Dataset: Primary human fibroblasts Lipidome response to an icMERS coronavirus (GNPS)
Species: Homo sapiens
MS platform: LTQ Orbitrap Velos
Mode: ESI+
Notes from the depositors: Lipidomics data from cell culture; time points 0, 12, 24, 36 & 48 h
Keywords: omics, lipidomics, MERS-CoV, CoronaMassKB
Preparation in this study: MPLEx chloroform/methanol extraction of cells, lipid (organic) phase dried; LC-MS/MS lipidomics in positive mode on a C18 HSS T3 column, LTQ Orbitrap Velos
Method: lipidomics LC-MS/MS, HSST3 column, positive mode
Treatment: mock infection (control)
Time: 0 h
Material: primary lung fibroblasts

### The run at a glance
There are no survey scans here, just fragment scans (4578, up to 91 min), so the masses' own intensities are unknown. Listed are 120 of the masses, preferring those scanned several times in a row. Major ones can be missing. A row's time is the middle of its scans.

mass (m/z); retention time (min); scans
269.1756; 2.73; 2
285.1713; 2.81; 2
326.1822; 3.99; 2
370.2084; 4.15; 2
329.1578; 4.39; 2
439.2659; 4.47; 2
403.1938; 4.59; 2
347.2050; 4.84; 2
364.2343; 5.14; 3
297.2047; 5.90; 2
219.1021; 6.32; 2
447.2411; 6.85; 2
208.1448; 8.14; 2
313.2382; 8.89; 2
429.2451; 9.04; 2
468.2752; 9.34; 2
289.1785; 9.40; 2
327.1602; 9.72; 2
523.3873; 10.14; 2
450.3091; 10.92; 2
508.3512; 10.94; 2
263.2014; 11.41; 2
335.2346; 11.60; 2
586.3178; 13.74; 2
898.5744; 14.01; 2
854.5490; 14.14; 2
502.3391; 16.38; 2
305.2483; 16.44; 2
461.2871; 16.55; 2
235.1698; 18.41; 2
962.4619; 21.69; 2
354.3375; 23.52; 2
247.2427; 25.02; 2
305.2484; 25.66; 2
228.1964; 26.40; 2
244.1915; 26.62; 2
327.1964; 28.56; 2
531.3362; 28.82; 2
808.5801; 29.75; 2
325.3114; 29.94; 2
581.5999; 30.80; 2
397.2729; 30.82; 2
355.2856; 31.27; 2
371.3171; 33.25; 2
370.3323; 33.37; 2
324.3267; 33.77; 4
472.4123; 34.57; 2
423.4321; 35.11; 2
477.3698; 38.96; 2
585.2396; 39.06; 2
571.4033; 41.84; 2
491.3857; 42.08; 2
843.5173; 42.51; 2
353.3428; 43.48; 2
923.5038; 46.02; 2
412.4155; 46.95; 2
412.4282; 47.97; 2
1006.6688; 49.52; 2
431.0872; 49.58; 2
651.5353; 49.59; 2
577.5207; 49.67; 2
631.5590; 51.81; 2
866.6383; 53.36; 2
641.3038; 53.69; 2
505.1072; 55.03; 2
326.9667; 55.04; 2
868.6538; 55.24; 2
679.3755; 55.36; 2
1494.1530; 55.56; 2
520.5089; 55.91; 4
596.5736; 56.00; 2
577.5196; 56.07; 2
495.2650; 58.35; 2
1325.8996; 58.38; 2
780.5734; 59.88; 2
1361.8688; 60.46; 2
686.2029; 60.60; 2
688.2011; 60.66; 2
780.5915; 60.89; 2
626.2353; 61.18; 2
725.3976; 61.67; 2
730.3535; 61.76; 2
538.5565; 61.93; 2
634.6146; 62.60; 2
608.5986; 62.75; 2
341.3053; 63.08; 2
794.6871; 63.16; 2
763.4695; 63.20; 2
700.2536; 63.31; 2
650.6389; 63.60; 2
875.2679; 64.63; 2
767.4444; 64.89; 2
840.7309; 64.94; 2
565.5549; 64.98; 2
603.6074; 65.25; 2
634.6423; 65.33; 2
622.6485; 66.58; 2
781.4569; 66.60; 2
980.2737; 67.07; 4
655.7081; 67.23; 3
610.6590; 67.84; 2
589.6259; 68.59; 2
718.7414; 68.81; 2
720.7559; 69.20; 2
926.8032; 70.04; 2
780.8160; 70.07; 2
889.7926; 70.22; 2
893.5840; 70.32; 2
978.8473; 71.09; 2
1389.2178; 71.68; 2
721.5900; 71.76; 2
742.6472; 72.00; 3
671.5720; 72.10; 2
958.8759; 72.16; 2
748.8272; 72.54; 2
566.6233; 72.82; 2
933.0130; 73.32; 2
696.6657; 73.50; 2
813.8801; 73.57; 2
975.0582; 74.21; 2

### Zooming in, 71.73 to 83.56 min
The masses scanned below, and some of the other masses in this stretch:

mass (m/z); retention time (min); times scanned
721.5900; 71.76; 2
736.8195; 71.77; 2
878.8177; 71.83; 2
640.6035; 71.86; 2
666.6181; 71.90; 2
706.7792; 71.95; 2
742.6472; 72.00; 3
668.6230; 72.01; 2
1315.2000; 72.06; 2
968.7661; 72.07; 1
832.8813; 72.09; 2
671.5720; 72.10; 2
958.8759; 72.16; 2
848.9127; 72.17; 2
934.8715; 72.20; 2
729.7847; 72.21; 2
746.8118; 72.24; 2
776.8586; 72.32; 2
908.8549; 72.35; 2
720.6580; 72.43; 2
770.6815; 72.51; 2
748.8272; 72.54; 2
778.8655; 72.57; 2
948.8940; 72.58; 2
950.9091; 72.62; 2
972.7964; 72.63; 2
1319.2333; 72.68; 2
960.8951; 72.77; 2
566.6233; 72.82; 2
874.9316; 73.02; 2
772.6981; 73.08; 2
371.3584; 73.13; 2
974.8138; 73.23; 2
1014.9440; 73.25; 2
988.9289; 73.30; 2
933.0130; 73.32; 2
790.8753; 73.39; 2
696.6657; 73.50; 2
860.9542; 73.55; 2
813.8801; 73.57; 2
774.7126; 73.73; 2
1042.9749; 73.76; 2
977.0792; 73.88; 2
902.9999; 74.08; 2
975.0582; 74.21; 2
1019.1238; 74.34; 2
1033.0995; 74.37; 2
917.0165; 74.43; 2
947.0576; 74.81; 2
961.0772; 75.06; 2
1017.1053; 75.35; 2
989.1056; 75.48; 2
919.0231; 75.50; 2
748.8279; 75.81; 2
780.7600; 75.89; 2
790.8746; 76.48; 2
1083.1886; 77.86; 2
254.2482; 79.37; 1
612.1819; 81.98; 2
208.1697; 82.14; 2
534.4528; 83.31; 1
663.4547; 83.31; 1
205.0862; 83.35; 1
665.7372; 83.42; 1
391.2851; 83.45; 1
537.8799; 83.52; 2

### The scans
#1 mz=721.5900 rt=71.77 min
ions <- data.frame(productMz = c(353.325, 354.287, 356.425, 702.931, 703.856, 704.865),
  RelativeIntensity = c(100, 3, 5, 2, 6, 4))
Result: Best ion formula, uncertain: C49H78NaO2+. This scan alone may not settle the call. Much of the strong signal is not assigned to this ion.

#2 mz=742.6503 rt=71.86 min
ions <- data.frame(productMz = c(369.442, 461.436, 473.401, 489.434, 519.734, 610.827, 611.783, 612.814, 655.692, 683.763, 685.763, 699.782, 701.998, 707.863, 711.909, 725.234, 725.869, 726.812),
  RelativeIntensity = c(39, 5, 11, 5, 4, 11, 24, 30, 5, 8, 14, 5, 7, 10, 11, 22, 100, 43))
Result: Best ion formula, uncertain: C51H84NO2+. This scan alone may not settle the call.

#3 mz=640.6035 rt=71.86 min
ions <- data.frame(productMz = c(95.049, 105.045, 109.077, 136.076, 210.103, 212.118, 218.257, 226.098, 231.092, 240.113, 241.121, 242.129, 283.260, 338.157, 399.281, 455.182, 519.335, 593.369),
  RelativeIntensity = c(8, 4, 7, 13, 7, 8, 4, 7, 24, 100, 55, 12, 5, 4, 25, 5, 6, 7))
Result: Best ion formula, uncertain: C43H78NO2+. This scan alone may not settle the call.

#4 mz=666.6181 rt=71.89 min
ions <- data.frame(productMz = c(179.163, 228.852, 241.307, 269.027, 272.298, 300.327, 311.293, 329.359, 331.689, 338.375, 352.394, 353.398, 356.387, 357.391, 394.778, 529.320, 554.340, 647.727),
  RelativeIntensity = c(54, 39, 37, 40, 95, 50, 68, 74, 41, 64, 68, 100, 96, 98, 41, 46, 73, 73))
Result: Best ion formula, uncertain: C45H80NO2+. This scan alone may not settle the call.

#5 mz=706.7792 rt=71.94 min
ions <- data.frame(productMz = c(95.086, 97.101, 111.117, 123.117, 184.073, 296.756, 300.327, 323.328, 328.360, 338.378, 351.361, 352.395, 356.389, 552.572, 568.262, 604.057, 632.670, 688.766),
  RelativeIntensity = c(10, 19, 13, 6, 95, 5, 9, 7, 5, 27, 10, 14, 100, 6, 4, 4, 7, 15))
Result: Losses from the precursor: H2O to 688.766. Fragments with one fitting formula: 123.117 C9H15+, 111.117 C8H15+, 97.101 C7H13+, 95.086 C7H11+. No formula scored well. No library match.

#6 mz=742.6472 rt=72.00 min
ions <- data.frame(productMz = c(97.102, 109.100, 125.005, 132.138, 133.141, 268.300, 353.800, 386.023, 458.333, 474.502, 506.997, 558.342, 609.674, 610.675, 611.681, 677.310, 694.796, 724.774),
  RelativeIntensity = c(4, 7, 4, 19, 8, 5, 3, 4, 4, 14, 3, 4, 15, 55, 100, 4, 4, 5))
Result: Best ion formula, uncertain: C51H84NO2+. This scan alone may not settle the call.

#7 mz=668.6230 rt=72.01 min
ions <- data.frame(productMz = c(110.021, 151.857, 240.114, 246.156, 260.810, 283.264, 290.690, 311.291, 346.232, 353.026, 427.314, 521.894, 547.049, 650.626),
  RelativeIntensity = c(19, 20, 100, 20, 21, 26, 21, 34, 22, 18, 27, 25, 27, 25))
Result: Best ion formula, uncertain: C41H82NO5+. This scan alone may not settle the call.

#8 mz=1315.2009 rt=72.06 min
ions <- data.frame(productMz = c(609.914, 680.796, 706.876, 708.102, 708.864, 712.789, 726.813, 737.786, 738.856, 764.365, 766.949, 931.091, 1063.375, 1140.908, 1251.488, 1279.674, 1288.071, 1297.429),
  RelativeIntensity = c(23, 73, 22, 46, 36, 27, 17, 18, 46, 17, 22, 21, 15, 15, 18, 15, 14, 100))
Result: Composition C90H156NO4+; not identified further. Another ion of the same compound would help confirm this. Much of the strong signal is not assigned to this ion.

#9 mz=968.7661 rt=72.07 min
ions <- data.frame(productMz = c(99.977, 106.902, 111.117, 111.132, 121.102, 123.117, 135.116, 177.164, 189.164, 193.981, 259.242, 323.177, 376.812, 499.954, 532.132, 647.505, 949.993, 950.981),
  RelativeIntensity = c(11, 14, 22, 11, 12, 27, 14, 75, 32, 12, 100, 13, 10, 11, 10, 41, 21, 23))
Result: [M+NH4]+ of TG 60:12, C63H98O6 (rule-based lipid annotation).
Assigned peaks:
647.505 = C43H67O4+
259.242 = C19H31+
189.164 = C14H21+
177.164 = C13H21+
135.116 = C10H15+
123.117 = C9H15+
121.102 = C9H13+
111.117 = C8H15+

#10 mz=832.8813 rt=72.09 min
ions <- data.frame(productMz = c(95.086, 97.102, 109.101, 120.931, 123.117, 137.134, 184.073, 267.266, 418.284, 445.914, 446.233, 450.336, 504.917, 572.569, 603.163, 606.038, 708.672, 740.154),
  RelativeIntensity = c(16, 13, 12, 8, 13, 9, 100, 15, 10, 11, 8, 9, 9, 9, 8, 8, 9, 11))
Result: Fragments with one fitting formula: 137.134 C10H17+, 123.117 C9H15+, 109.101 C8H13+, 97.102 C7H13+, 95.086 C7H11+. No formula scored well. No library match.

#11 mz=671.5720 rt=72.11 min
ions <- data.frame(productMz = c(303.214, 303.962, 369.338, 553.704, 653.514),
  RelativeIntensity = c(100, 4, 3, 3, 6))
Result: Composition C45H76NaO2+; not identified further. This scan alone may not settle the call. Much of the strong signal is not assigned to this ion.

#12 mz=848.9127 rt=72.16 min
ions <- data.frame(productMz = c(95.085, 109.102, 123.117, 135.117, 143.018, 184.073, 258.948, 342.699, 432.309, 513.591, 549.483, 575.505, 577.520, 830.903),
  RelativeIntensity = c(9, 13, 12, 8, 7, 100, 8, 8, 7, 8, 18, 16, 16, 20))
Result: Losses from the precursor: H2O to 830.903. Fragments with one fitting formula: 135.117 C10H15+, 123.117 C9H15+, 109.102 C8H13+. No formula scored well. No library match.

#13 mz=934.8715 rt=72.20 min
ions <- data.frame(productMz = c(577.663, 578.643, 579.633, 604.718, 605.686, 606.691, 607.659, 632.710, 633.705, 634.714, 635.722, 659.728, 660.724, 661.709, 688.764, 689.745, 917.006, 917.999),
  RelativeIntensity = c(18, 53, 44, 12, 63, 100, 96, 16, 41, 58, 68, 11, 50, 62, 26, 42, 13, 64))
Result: Best ion formula, uncertain: C59H114NO6+. Class: Glycerolipids. The selected precursor is its M+2 isotope peak.

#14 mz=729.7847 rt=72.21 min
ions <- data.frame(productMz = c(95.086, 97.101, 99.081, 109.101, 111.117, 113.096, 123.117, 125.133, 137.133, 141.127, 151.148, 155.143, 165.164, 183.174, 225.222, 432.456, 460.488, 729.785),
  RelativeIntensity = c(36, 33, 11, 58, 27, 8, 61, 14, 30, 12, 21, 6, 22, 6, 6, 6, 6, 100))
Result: Formula candidates: C51H101O+, score 0.65. Top candidate: [M+H]+ of C51H100O. Under C51H101O+: peaks explained: 225.222 C15H29O+, 183.174 C12H23O+, 165.164 C12H21+, 155.143 C10H19O+, 151.148 C11H19+, 141.127 C9H17O+, 137.133 C10H17+, 125.133 C9H17+, 123.117 C9H15+, 113.096 C7H13O+, 111.117 C8H15+, 109.101 C8H13+, 99.081 C6H11O+, 97.101 C7H13+, 95.086 C7H11+. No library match.

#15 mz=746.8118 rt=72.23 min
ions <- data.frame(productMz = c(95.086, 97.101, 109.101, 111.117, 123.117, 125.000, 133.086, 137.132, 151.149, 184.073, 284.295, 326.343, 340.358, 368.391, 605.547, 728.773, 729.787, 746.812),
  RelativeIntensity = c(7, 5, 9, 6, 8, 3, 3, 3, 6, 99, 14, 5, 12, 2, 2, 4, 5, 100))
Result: Fragments with one fitting formula: 151.149 C11H19+, 123.117 C9H15+, 111.117 C8H15+, 109.101 C8H13+, 97.101 C7H13+, 95.086 C7H11+. No formula scored well. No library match.

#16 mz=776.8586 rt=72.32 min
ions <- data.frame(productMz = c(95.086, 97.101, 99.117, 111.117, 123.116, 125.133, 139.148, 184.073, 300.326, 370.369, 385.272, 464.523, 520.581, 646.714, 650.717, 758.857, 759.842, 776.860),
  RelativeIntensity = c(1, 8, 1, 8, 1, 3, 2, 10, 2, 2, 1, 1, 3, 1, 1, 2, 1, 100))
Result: Fragments with one fitting formula: 139.148 C10H19+, 125.133 C9H17+, 111.117 C8H15+, 99.117 C7H15+, 97.101 C7H13+, 95.086 C7H11+. No formula scored well. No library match.

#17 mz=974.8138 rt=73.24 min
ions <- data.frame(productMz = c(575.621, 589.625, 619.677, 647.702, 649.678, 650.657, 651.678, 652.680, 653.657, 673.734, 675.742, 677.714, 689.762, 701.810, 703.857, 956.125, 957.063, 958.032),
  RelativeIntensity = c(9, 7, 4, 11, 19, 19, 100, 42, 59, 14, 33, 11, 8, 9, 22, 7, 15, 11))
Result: Best ion formula, uncertain: C63H108NO6+.
Assigned peaks:
677.714 = C46H93O2+
675.742 = C47H95O+
653.657 = C46H85O+
651.678 = C47H87+
619.677 = C43H87O+
589.625 = C41H81O+

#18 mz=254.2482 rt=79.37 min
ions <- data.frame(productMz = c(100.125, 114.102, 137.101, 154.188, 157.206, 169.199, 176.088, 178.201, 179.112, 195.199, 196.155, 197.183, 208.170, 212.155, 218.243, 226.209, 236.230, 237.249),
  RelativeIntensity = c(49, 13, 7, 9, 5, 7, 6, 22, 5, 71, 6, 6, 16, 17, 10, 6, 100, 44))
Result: Best ion formula, uncertain: C16H32NO+. Much of the strong signal is not assigned to this ion.

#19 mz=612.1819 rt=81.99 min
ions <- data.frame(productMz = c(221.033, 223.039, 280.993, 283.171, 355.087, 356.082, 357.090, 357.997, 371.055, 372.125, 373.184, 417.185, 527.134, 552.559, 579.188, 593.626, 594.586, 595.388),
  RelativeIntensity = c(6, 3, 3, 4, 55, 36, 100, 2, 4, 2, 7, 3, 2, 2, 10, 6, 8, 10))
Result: Best ion formula, uncertain: C25H34N5O9S2+.

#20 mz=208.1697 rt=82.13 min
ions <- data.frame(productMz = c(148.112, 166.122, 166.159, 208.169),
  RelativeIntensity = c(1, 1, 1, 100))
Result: C13H22NO+; most likely C13H21NO as [M+H]+. No structure assigned.
Assigned peaks:
208.169 = precursor
166.159 = C11H20N+ (C2H2O lost)
166.122 = C10H16NO+ (C3H6 lost)
148.112 = C10H14N+ (C3H8O lost)

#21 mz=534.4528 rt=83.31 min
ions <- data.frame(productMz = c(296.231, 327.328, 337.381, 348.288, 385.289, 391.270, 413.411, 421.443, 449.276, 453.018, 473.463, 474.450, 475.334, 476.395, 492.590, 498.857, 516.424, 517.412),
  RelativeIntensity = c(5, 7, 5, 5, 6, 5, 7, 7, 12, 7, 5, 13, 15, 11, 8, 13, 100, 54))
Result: Best ion formula, uncertain: C33H60NO4+. This scan alone may not settle the call.

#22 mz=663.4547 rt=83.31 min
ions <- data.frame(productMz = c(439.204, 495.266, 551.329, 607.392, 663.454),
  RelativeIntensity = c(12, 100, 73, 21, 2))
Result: [M+H]+ of C42H63O4P; probably Tris(2,4-di-tert-butylphenyl)phosphate, CC(C)(C)c1ccc(OP(=O)(Oc2ccc(C(C)(C)C)cc2C(C)(C)C)Oc2ccc(C(C)(C)C)cc2C(C)(C)C)c(C(C)(C)C)c1 or a near isomer. Class: Organic phosphoric acids and derivatives.
Possible structures for C42H63O4P [M+H]+ (probability):
Tris(2,4-di-tert-butylphenyl)phosphate, CC(C)(C)c1ccc(OP(=O)(Oc2ccc(C(C)(C)C)cc2C(C)(C)C)Oc2ccc(C(C)(C)C)cc2C(C)(C)C)c(C(C)(C)C)c1, p=49%
tris(3,5-ditert-butylphenyl) phosphate, CC(C)(C)c1cc(OP(=O)(Oc2cc(C(C)(C)C)cc(C(C)(C)C)c2)Oc2cc(C(C)(C)C)cc(C(C)(C)C)c2)cc(C(C)(C)C)c1, p=4%
not listed, p=47%
Assigned peaks:
663.454 = precursor
607.392 = C38H56O4P+ (C4H8 lost)
551.329 = C34H48O4P+
495.266 = C30H40O4P+
439.204 = C26H32O4P+

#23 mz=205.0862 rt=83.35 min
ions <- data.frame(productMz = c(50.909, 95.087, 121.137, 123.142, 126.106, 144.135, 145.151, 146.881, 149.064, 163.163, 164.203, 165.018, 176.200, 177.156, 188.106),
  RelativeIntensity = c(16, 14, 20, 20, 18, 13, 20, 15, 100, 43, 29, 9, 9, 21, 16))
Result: Composition C12H13O3+; not identified further. This scan alone may not settle the call. Much of the strong signal is not assigned to this ion.

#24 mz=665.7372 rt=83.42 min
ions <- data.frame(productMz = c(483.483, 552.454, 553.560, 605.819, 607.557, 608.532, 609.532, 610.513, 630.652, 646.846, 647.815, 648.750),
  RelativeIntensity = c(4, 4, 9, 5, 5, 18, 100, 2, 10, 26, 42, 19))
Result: Likely inorganic or metal-containing ion. This scan alone may not settle the call.

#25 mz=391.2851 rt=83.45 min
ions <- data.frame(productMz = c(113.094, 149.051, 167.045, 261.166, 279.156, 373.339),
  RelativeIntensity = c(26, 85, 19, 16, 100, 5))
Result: Best ion formula, uncertain: C24H39O4+. This scan alone may not settle the call. Much of the strong signal is not assigned to this ion.

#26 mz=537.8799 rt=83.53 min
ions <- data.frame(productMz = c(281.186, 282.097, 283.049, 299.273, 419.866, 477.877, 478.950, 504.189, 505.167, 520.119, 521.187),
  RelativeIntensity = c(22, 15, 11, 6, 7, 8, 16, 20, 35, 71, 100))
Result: Likely inorganic or metal-containing ion. This scan alone may not settle the call.

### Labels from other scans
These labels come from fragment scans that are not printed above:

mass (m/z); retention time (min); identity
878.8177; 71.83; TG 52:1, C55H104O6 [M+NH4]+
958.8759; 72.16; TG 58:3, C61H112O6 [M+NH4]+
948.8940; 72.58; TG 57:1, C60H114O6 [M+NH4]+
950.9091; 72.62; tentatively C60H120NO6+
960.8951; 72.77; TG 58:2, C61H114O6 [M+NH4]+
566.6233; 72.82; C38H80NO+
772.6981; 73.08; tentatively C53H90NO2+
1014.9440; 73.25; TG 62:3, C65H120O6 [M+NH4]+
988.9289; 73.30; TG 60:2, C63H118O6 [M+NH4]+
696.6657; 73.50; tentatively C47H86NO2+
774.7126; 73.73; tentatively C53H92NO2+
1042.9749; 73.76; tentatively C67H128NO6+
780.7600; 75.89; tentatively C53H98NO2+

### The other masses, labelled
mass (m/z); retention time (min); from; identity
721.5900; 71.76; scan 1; tentatively C49H78NaO2+ (the spectrum may be mixed)
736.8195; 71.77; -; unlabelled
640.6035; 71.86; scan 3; tentatively C43H78NO2+
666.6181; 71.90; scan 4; tentatively C45H80NO2+
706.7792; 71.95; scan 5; unlabelled
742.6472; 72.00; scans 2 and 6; tentatively C51H84NO2+
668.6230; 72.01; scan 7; tentatively C41H82NO5+
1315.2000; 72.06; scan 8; probably C90H156NO4+ (the spectrum may be mixed)
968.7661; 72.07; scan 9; TG 60:12, C63H98O6 [M+NH4]+
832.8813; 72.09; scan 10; unlabelled
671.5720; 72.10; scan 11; probably C45H76NaO2+ (the spectrum may be mixed)
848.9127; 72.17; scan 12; unlabelled
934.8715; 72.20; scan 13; perhaps an isotope peak of C59H114NO6+
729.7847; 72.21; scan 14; unlabelled
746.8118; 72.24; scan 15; unlabelled
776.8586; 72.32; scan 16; unlabelled
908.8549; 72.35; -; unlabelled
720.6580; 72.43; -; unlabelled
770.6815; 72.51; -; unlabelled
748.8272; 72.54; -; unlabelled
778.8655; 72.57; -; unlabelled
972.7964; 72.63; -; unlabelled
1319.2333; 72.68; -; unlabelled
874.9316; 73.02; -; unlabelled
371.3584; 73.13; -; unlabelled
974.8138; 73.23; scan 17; tentatively C63H108NO6+
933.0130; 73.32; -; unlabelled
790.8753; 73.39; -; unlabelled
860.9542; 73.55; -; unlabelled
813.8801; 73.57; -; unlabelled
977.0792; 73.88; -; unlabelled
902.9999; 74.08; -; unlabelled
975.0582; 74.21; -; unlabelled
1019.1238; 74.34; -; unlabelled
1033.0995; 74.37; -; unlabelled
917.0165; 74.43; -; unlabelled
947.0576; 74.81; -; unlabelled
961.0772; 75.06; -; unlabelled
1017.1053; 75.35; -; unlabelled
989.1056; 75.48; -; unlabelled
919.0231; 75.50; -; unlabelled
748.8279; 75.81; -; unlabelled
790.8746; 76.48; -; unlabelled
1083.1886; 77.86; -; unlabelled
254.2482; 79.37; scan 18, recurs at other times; tentatively C16H32NO+ (the spectrum may be mixed) (perhaps background, or a peak's tail)
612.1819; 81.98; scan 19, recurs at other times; tentatively C25H34N5O9S2+ (perhaps background, or a peak's tail)
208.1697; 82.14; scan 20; probably C13H21NO [M+H]+
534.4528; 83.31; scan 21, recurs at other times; tentatively C33H60NO4+ (perhaps background, or a peak's tail)
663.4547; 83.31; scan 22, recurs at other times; likely Tris(2,4-di-tert-butylphenyl)phosphate or an isomer, C42H63O4P [M+H]+, usually a lab contaminant (perhaps background, or a peak's tail)
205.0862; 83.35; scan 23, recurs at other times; probably C12H13O3+ (the spectrum may be mixed) (perhaps background, or a peak's tail)
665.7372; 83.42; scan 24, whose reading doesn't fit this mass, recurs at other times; unlabelled (perhaps background, or a peak's tail)
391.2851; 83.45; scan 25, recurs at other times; tentatively C24H39O4+ (the spectrum may be mixed) (perhaps background, or a peak's tail)
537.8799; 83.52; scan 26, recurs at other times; probably an inorganic or metal-containing ion (perhaps background, or a peak's tail)